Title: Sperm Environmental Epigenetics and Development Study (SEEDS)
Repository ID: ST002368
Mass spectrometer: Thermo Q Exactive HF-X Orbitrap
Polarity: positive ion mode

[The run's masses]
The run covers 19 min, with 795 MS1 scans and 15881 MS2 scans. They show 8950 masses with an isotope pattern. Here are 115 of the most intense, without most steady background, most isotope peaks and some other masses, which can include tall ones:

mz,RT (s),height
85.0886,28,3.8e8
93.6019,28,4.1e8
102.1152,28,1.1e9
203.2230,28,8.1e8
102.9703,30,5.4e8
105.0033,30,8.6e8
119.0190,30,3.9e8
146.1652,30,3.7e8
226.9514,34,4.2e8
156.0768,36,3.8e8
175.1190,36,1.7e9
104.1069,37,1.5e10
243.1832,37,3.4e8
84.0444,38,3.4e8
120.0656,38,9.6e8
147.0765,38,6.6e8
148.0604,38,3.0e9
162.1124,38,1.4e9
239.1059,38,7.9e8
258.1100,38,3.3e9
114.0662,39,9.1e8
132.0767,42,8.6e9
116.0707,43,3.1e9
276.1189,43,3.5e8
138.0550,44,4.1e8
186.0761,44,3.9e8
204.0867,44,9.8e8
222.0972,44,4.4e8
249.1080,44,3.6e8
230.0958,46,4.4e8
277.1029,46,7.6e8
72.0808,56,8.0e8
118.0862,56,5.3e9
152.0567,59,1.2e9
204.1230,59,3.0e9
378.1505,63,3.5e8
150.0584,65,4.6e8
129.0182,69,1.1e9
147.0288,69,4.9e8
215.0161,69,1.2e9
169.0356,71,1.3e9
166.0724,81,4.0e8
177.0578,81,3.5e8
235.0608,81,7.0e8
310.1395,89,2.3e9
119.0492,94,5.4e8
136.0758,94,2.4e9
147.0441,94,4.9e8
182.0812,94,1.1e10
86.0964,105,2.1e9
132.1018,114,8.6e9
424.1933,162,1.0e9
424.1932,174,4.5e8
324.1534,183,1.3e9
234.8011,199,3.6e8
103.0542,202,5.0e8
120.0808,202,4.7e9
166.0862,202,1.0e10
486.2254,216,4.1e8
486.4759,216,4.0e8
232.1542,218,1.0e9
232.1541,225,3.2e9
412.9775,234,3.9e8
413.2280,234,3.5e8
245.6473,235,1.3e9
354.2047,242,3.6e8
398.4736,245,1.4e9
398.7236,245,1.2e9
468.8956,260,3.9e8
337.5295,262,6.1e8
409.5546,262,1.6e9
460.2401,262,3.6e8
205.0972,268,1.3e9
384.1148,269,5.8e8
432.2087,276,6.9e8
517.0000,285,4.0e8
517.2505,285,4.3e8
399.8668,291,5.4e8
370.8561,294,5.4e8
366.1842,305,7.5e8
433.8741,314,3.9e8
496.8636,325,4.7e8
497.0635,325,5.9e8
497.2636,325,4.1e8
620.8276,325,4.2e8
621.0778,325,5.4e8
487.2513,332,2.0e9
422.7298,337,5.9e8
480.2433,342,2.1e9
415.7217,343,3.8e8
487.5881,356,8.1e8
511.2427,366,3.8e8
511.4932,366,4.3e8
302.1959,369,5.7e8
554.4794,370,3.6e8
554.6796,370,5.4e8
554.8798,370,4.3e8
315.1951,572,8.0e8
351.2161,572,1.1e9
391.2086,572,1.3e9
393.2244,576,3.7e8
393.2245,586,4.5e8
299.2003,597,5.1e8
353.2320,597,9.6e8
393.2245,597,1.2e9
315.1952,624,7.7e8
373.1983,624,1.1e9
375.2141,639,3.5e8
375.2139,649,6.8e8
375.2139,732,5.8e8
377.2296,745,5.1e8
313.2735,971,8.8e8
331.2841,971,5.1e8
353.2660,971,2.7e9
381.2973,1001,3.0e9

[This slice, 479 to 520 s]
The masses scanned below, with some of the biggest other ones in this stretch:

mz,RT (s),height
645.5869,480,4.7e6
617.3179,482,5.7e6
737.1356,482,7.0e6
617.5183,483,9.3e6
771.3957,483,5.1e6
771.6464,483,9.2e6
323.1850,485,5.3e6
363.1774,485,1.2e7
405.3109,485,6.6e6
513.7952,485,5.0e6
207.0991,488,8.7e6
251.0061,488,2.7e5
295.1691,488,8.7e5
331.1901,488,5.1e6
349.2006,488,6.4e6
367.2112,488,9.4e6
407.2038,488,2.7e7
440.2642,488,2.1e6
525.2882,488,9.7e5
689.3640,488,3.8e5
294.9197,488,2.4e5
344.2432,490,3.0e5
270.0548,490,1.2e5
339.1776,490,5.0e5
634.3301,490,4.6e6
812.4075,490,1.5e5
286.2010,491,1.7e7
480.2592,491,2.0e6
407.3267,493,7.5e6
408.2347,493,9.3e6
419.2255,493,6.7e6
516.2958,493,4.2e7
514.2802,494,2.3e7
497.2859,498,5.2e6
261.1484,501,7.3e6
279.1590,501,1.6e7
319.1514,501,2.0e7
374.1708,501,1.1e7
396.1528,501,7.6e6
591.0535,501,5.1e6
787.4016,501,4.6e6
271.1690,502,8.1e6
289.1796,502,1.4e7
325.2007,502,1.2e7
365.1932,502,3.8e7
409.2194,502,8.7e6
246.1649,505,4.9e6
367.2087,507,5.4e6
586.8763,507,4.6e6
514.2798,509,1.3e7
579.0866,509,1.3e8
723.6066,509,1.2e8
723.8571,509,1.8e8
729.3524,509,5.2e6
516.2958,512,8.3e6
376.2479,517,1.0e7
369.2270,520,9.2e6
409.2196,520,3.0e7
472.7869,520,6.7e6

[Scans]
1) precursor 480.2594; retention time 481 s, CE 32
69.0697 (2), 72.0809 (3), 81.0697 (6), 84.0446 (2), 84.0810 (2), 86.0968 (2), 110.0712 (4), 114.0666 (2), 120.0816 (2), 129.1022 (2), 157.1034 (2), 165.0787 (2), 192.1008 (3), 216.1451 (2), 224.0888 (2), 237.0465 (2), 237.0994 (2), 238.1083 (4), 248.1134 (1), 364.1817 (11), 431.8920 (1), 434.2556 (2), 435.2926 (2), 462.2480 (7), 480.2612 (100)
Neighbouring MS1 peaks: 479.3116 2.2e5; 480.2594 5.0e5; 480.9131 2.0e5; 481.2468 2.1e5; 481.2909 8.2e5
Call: Mass differences fit H2O to 462.2480. Low-mass fragments fit 129.1022 C6H13N2O+, 114.0666 C4H8N3O+, 110.0712 C5H8N3+, 86.0968 C5H12N+, 84.0810 C5H10N+, 84.0446 C4H6NO+, 81.0697 C6H9+, 72.0809 C4H10N+, 69.0697 C5H9+. Often a marker: 110.0712 (histidine immonium), 86.0968 (leucine or isoleucine immonium), 84.0810 (lysine or pipecolate immonium); isomers are possible.

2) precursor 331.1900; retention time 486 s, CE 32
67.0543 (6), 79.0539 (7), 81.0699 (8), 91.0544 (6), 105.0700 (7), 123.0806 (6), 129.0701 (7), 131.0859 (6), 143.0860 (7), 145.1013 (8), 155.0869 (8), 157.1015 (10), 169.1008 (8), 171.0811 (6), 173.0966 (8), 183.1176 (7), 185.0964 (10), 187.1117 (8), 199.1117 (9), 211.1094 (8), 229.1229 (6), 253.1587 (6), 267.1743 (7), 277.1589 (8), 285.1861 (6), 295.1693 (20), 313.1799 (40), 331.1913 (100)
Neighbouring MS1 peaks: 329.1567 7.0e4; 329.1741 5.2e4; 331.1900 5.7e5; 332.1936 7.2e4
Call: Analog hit: prostaglandin J2 | CCCCCC(O)C=CC1=C(C=CCCCCC(=O)O)CCC1=O | [M+H-H2O]+ | delta +13.9793 | +O -H2. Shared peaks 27, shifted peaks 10. That gives C20H27O4+. Likely change: CH2 oxidized to a carbonyl. The link is tentative.
Peak formulas, by exact mass: 67.0543 C5H7+; 79.0539 C6H7+; 81.0699 C6H9+; 91.0544 C7H7+; 105.0700 C8H9+; 123.0806 C8H11O+; 129.0701 C10H9+; 131.0859 C10H11+; 143.0860 C11H11+ (loss of C9H16O4); 145.1013 C11H13+ (loss of C9H14O4); 157.1015 C12H13+ (loss of C8H14O4); 169.1008 C13H13+ (loss of C7H14O4); 171.0811 C12H11O+ (loss of C8H16O3); 173.0966 C12H13O+ (loss of C8H14O3); 183.1176 C14H15+ (loss of C6H12O4); 185.0964 C13H13O+ (loss of C7H14O3); 187.1117 C13H15O+ (loss of C7H12O3); 229.1229 C15H17O2+ (loss of C5H10O2); 253.1587 C18H21O+ (loss of C2H6O3); 267.1743 C19H23O+ (loss of CH2O2 + H2O); 285.1861 C19H25O2+ (loss of CH2O2); 295.1693 C20H23O2+ (loss of 2 H2O); 313.1799 C20H25O3+ (loss of H2O); 331.1913 C20H27O4+ precursor

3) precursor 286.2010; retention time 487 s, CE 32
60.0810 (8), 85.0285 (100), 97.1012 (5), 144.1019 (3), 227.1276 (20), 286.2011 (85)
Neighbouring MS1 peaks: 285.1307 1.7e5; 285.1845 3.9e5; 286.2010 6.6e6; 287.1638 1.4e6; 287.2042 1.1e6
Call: The ion is C15H28NO4+. Estimated probability 1.00. Class: Fatty Acyls.
Peak formulas, by exact mass: 60.0810 C3H10N+; 85.0285 C4H5O2+; 97.1012 C7H13+ (loss of C8H15NO4); 227.1276 C12H19O4+ (loss of C3H9N); 286.2011 C15H28NO4+ precursor

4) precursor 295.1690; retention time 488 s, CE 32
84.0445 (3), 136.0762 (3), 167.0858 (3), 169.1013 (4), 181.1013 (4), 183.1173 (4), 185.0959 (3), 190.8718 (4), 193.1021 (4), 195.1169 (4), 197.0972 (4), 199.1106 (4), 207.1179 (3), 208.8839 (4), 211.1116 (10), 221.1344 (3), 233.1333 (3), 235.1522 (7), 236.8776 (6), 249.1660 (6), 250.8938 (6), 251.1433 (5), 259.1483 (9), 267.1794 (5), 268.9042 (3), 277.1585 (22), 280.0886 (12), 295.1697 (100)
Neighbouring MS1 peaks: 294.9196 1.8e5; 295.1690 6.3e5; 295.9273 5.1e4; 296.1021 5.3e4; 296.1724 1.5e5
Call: The ion is C20H23O2+. Estimated probability 0.99.
Peak formulas, by exact mass: 167.0858 C13H11+ (loss of C7H12O2); 169.1013 C13H13+ (loss of C7H10O2); 181.1013 C14H13+ (loss of C6H10O2); 183.1173 C14H15+ (loss of C6H8O2); 185.0959 C13H13O+ (loss of C7H10O); 193.1021 C15H13+ (loss of C5H10O2); 195.1169 C15H15+ (loss of C5H8O2); 207.1179 C16H15+ (loss of C4H8O2); 211.1116 C15H15O+ (loss of C5H8O); 233.1333 C18H17+ (loss of C2H6O2); 251.1433 C18H19O+ (loss of C2H4O); 259.1483 C20H19+ (loss of 2 H2O); 277.1585 C20H21O+ (loss of H2O); 295.1697 C20H23O2+ precursor

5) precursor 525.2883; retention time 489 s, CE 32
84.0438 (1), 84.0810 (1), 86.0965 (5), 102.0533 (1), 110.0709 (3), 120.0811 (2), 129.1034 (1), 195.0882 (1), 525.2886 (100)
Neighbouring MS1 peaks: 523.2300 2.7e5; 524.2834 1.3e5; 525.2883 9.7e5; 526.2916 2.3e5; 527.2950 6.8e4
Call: Low-mass fragments fit 120.0811 C8H10N+, 110.0709 C5H8N3+, 86.0965 C5H12N+, 84.0810 C5H10N+. Often a marker: 120.0811 (phenylalanine immonium), 110.0709 (histidine immonium), 86.0965 (leucine or isoleucine immonium); isomers are possible.

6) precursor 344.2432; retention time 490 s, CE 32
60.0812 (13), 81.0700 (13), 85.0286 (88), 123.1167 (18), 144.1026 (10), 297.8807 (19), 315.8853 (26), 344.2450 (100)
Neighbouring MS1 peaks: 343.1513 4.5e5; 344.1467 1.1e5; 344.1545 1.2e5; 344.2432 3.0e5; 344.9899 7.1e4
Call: Tentatively the lipid CAR 11:1;O (C18H33NO5, [M+H]+). Estimated probability 0.72. The spectrum may be mixed.
Peak formulas, by exact mass: 60.0812 C3H10N+; 81.0700 C6H9+; 85.0286 C4H5O2+; 123.1167 C9H15+; 144.1026 C7H14NO2+; 344.2450 C18H34NO5+ precursor

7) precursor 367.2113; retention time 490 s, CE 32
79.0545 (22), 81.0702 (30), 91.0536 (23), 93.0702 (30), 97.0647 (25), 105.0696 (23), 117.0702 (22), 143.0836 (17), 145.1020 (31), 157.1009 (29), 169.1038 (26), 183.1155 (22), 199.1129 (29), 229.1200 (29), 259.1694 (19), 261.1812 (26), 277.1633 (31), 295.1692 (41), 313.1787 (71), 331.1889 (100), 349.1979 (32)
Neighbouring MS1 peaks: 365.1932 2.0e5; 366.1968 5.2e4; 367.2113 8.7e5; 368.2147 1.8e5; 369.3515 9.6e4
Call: Mass differences fit 3 H2O to 313.1787. Low-mass fragments fit 157.1009 C12H13+, 117.0702 C9H9+, 105.0696 C8H9+, 97.0647 C6H9O+, 93.0702 C7H9+, 81.0702 C6H9+, 79.0545 C6H7+.

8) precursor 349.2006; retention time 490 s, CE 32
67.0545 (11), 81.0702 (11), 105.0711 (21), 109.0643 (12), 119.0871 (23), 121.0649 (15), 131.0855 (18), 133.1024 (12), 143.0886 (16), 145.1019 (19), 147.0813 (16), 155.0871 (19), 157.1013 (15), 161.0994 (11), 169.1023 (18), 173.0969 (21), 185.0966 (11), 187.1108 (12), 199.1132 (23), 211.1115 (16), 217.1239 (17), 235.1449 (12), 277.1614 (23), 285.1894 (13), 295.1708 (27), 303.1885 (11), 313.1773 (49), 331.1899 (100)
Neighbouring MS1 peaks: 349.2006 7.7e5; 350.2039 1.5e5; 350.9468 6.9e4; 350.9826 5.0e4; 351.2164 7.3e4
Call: Mass differences fit H2O to 331.1899. Low-mass fragments fit 157.1013 C12H13+, 131.0855 C10H11+, 121.0649 C8H9O+, 81.0702 C6H9+, 67.0545 C5H7+.

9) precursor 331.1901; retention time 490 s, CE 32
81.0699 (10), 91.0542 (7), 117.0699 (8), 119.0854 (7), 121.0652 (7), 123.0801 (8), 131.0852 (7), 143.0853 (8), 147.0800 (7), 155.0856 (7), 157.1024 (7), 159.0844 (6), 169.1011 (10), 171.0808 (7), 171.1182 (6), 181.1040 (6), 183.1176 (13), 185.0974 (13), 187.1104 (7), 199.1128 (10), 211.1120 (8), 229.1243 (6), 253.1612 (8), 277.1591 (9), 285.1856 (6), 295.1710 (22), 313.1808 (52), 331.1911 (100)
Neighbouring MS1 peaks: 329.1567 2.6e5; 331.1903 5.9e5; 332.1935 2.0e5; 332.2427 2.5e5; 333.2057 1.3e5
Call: The ion is C20H27O4+. Estimated probability 1.00.
Peak formulas, by exact mass: 81.0699 C6H9+; 91.0542 C7H7+; 117.0699 C9H9+; 119.0854 C9H11+; 121.0652 C8H9O+; 123.0801 C8H11O+; 131.0852 C10H11+; 143.0853 C11H11+ (loss of C9H16O4); 147.0800 C10H11O+ (loss of C10H16O3); 155.0856 C12H11+ (loss of C8H16O4); 169.1011 C13H13+ (loss of C7H14O4); 171.0808 C12H11O+ (loss of C8H16O3); 183.1176 C14H15+ (loss of C6H12O4); 199.1128 C14H15O+ (loss of C6H12O3); 211.1120 C15H15O+ (loss of C5H12O3); 277.1591 C20H21O+ (loss of 3 H2O); 285.1856 C19H25O2+ (loss of CH2O2); 313.1808 C20H25O3+ (loss of H2O); 331.1911 C20H27O4+ precursor

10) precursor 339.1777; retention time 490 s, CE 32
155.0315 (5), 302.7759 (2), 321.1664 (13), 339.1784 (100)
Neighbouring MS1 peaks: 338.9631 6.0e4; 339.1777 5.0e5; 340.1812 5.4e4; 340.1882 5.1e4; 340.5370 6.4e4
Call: The ion is C16H28NaO6+. Estimated probability 0.93.
Peak formulas, by exact mass: 155.0315 C5H8NaO4+ (loss of C11H20O2); 321.1664 C16H26NaO5+ (loss of H2O); 339.1784 C16H28NaO6+ precursor

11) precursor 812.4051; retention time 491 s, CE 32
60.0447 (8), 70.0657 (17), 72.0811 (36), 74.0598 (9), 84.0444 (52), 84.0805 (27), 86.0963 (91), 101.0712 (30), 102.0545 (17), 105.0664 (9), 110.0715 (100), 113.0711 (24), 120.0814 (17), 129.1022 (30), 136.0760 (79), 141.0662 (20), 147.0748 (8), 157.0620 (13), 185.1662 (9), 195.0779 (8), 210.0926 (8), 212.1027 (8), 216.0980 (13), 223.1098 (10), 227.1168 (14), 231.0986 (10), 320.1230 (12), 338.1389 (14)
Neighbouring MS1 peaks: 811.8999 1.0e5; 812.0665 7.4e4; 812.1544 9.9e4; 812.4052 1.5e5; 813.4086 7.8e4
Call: Low-mass fragments fit 141.0662 C6H9N2O2+, 136.0760 C8H10NO+, 129.1022 C6H13N2O+, 120.0814 C8H10N+, 113.0711 C5H9N2O+, 110.0715 C5H8N3+, 105.0664 C3H9N2O2+, 102.0545 C4H8NO2+, 101.0712 C4H9N2O+, 86.0963 C5H12N+, 84.0805 C5H10N+, 84.0444 C4H6NO+, 74.0598 C3H8NO+, 72.0811 C4H10N+, 70.0657 C4H8N+, 60.0447 C2H6NO+. Often a marker: 136.0760 (tyrosine immonium), 120.0814 (phenylalanine immonium), 110.0715 (histidine immonium); isomers are possible. The spectrum may be mixed.

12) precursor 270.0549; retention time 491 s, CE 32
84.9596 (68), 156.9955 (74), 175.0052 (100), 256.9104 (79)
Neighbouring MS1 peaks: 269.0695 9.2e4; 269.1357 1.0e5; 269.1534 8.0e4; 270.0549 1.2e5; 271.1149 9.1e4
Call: Ion formula probably C10H12N3O4S+. Estimated probability 0.54.
Structure candidates for C10H11N3O4S [M+H]+, most likely first: 11% Sulfamethoxazole hydroxylamine, Cc1cc(NS(=O)(=O)c2ccc(NO)cc2)no1; 89% not listed
Peak formulas, by exact mass: 156.9955 C6H5O3S+ (loss of C4H7N3O); 175.0052 C6H7O4S+ (loss of C4H5N3)

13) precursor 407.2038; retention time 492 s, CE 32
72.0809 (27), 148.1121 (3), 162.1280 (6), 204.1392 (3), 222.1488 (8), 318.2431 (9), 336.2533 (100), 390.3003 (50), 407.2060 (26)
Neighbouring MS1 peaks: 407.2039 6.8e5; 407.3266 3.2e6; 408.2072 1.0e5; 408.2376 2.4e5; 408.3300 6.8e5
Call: Ion formula probably C20H32NaO7+. A better scan would help confirm this. The spectrum may be mixed.

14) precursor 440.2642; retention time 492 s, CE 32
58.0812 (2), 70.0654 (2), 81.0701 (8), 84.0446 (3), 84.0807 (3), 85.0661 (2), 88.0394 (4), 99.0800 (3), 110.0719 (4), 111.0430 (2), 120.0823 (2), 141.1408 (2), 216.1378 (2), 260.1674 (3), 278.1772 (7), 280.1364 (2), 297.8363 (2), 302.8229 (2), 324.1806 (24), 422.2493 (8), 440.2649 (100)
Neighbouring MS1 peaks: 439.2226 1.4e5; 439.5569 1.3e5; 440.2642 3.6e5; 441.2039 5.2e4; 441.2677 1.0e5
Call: Low-mass fragments fit 88.0394 C3H6NO2+, 84.0807 C5H10N+, 84.0446 C4H6NO+, 81.0701 C6H9+, 70.0654 C4H8N+.

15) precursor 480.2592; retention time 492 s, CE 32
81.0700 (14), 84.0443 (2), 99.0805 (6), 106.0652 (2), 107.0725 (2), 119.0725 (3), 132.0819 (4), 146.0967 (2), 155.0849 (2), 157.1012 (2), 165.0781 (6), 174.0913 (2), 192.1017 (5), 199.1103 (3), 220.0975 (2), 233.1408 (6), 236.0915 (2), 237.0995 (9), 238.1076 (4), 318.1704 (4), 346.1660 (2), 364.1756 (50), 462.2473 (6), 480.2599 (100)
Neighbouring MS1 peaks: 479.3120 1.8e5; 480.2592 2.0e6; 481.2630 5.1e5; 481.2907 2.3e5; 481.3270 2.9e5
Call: Ion formula probably C25H38NO8+. A better scan would help confirm this. Estimated probability 0.87.
Peak formulas, by exact mass: 81.0700 C6H9+; 99.0805 C6H11O+; 106.0652 C7H8N+; 146.0967 C10H12N+; 165.0781 C9H11NO2+•; 192.1017 C11H14NO2+; 220.0975 C12H14NO3+; 233.1408 C14H19NO2+•; 237.0995 C12H15NO4+•; 238.1076 C12H16NO4+; 318.1704 C18H24NO4+ (loss of C7H14O4); 364.1756 C19H26NO6+ (loss of C6H12O2); 462.2473 C25H36NO7+ (loss of H2O); 480.2599 C25H38NO8+ precursor

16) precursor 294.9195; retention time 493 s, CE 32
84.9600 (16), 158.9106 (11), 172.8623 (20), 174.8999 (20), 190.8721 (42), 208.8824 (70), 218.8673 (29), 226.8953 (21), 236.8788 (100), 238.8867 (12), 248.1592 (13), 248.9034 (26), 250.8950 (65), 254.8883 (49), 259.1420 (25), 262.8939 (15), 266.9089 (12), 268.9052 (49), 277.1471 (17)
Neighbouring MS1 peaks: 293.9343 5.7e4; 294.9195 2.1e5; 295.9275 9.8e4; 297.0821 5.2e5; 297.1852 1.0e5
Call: Likely inorganic or metal-containing ion. Estimated probability 0.80.

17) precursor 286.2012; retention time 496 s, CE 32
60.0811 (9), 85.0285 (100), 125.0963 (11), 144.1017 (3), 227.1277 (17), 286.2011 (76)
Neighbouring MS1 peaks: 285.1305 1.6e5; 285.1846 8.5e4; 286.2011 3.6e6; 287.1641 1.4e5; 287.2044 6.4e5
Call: The ion is C15H28NO4+. Estimated probability 1.00. Class: Fatty Acyls.
Peak formulas, by exact mass: 60.0811 C3H10N+; 85.0285 C4H5O2+; 125.0963 C8H13O+ (loss of C7H15NO3); 227.1277 C12H19O4+ (loss of C3H9N); 286.2011 C15H28NO4+ precursor

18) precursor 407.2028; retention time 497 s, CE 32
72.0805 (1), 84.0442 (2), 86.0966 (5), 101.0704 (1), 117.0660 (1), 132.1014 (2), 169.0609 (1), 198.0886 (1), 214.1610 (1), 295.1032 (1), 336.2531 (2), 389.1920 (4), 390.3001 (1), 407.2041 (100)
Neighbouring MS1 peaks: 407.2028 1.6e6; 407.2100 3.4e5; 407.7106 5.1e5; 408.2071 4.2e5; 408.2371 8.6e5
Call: Mass differences fit H2O to 389.1920. Low-mass fragments fit 169.0609 C7H9N2O3+, 117.0660 C4H9N2O2+, 86.0966 C5H12N+, 84.0442 C4H6NO+, 72.0805 C4H10N+. Often a marker: 86.0966 (leucine or isoleucine immonium), 84.0442 (glutamate or glutamine fragment); isomers are possible.

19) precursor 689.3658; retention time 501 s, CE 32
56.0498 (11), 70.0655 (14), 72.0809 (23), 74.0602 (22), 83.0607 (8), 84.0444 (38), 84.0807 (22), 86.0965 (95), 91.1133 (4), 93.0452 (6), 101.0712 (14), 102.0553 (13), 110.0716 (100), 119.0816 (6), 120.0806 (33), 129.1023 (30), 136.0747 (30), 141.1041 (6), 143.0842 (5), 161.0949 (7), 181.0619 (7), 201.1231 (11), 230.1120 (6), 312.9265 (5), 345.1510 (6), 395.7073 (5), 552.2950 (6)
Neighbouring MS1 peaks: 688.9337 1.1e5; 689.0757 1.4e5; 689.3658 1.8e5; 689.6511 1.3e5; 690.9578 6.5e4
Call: Low-mass fragments fit 129.1023 C6H13N2O+, 120.0806 C8H10N+, 119.0816 C4H11N2O2+, 110.0716 C5H8N3+, 102.0553 C4H8NO2+, 101.0712 C4H9N2O+, 93.0452 C5H5N2+, 86.0965 C5H12N+, 84.0807 C5H10N+, 84.0444 C4H6NO+, 83.0607 C4H7N2+, 74.0602 C3H8NO+, 72.0809 C4H10N+, 70.0655 C4H8N+, 56.0498 C3H6N+. Often a marker: 120.0806 (phenylalanine immonium), 110.0716 (histidine immonium), 86.0965 (leucine or isoleucine immonium); isomers are possible. Ranked ion formulas (unconfirmed): C37H49N6O7+, score 0.09. The spectrum may be mixed.

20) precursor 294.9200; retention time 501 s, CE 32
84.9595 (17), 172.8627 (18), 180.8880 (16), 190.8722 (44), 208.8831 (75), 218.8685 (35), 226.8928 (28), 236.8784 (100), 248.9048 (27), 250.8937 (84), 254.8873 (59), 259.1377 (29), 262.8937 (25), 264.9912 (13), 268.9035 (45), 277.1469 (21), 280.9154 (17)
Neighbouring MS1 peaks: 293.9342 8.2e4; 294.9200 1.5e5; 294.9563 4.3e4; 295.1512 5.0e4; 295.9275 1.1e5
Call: Likely inorganic or metal-containing ion. Estimated probability 0.80.

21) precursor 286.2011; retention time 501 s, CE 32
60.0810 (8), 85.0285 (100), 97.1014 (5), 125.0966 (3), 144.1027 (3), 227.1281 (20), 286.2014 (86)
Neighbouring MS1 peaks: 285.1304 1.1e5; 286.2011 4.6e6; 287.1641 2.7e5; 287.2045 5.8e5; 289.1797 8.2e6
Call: The ion is C15H28NO4+. Estimated probability 1.00. Class: Fatty Acyls.
Peak formulas, by exact mass: 60.0810 C3H10N+; 85.0285 C4H5O2+; 97.1014 C7H13+ (loss of C8H15NO4); 227.1281 C12H19O4+ (loss of C3H9N); 286.2014 C15H28NO4+ precursor

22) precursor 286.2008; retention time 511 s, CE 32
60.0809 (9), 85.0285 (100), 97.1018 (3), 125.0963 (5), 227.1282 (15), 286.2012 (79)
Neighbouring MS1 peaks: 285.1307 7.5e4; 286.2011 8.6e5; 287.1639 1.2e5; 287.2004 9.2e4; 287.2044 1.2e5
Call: The ion is C15H28NO4+. Estimated probability 1.00. Class: Fatty Acyls.
Peak formulas, by exact mass: 60.0809 C3H10N+; 85.0285 C4H5O2+; 125.0963 C8H13O+ (loss of C7H15NO3); 227.1282 C12H19O4+ (loss of C3H9N); 286.2012 C15H28NO4+ precursor

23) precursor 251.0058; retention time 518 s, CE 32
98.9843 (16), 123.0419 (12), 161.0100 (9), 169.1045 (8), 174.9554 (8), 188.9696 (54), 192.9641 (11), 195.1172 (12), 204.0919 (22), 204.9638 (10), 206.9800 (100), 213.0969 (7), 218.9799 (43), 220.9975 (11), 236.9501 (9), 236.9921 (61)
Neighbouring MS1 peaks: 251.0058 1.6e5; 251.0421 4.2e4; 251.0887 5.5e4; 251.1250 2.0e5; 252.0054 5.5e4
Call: Likely inorganic or metal-containing ion. Estimated probability 0.80. The spectrum may be mixed.

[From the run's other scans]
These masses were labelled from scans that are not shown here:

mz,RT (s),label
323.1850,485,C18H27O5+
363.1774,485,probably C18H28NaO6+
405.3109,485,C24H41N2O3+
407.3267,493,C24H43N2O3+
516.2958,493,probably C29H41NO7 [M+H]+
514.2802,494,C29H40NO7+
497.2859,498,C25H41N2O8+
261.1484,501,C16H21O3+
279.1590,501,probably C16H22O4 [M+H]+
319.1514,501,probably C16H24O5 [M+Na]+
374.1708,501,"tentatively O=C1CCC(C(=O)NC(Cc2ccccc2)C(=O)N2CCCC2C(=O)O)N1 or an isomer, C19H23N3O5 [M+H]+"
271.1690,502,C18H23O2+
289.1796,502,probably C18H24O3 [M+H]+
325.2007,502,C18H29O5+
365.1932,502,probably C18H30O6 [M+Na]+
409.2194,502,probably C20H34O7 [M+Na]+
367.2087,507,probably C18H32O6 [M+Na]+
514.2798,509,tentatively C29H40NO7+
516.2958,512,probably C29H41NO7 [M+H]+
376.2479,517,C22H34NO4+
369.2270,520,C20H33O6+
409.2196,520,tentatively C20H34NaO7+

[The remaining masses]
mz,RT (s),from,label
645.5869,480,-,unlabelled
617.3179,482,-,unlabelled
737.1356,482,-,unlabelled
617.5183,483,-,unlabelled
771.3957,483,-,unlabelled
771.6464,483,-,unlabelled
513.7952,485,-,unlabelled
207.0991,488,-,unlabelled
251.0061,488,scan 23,probably an inorganic or metal-containing ion
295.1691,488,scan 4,C20H23O2+
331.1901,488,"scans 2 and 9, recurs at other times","C20H27O4+ (perhaps background, or a peak's tail)"
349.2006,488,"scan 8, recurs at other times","unlabelled (perhaps background, or a peak's tail)"
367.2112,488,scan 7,unlabelled
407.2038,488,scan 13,tentatively C20H32NaO7+ (the spectrum may be mixed)
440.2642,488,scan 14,unlabelled
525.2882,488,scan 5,unlabelled
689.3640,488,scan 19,unlabelled
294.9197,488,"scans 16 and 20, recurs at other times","probably an inorganic or metal-containing ion (perhaps background, or a peak's tail)"
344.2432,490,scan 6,"tentatively CAR 11:1;O, C18H33NO5 [M+H]+ (the spectrum may be mixed)"
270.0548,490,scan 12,tentatively C10H12N3O4S+
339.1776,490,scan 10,C16H28NaO6+
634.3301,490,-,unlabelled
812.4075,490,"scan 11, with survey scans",probably an isotope peak of 811.8993
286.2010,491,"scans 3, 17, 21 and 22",C15H28NO4+
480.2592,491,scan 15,tentatively C25H38NO8+
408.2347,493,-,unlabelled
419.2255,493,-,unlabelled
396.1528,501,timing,probably [M+Na]+ of the molecule that gives 374.1708 (C19H23N3O5)
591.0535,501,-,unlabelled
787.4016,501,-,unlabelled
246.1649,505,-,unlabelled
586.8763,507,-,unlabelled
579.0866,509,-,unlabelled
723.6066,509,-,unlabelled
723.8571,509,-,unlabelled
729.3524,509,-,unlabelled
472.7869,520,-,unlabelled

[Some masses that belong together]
- At 501 s, 2 masses probably come from one molecule, tentatively O=C1CCC(C(=O)NC(Cc2ccccc2)C(=O)N2CCCC2C(=O)O)N1 or an isomer (C19H23N3O5): 374.1708 [M+H]+ and 396.1528 [M+Na]+.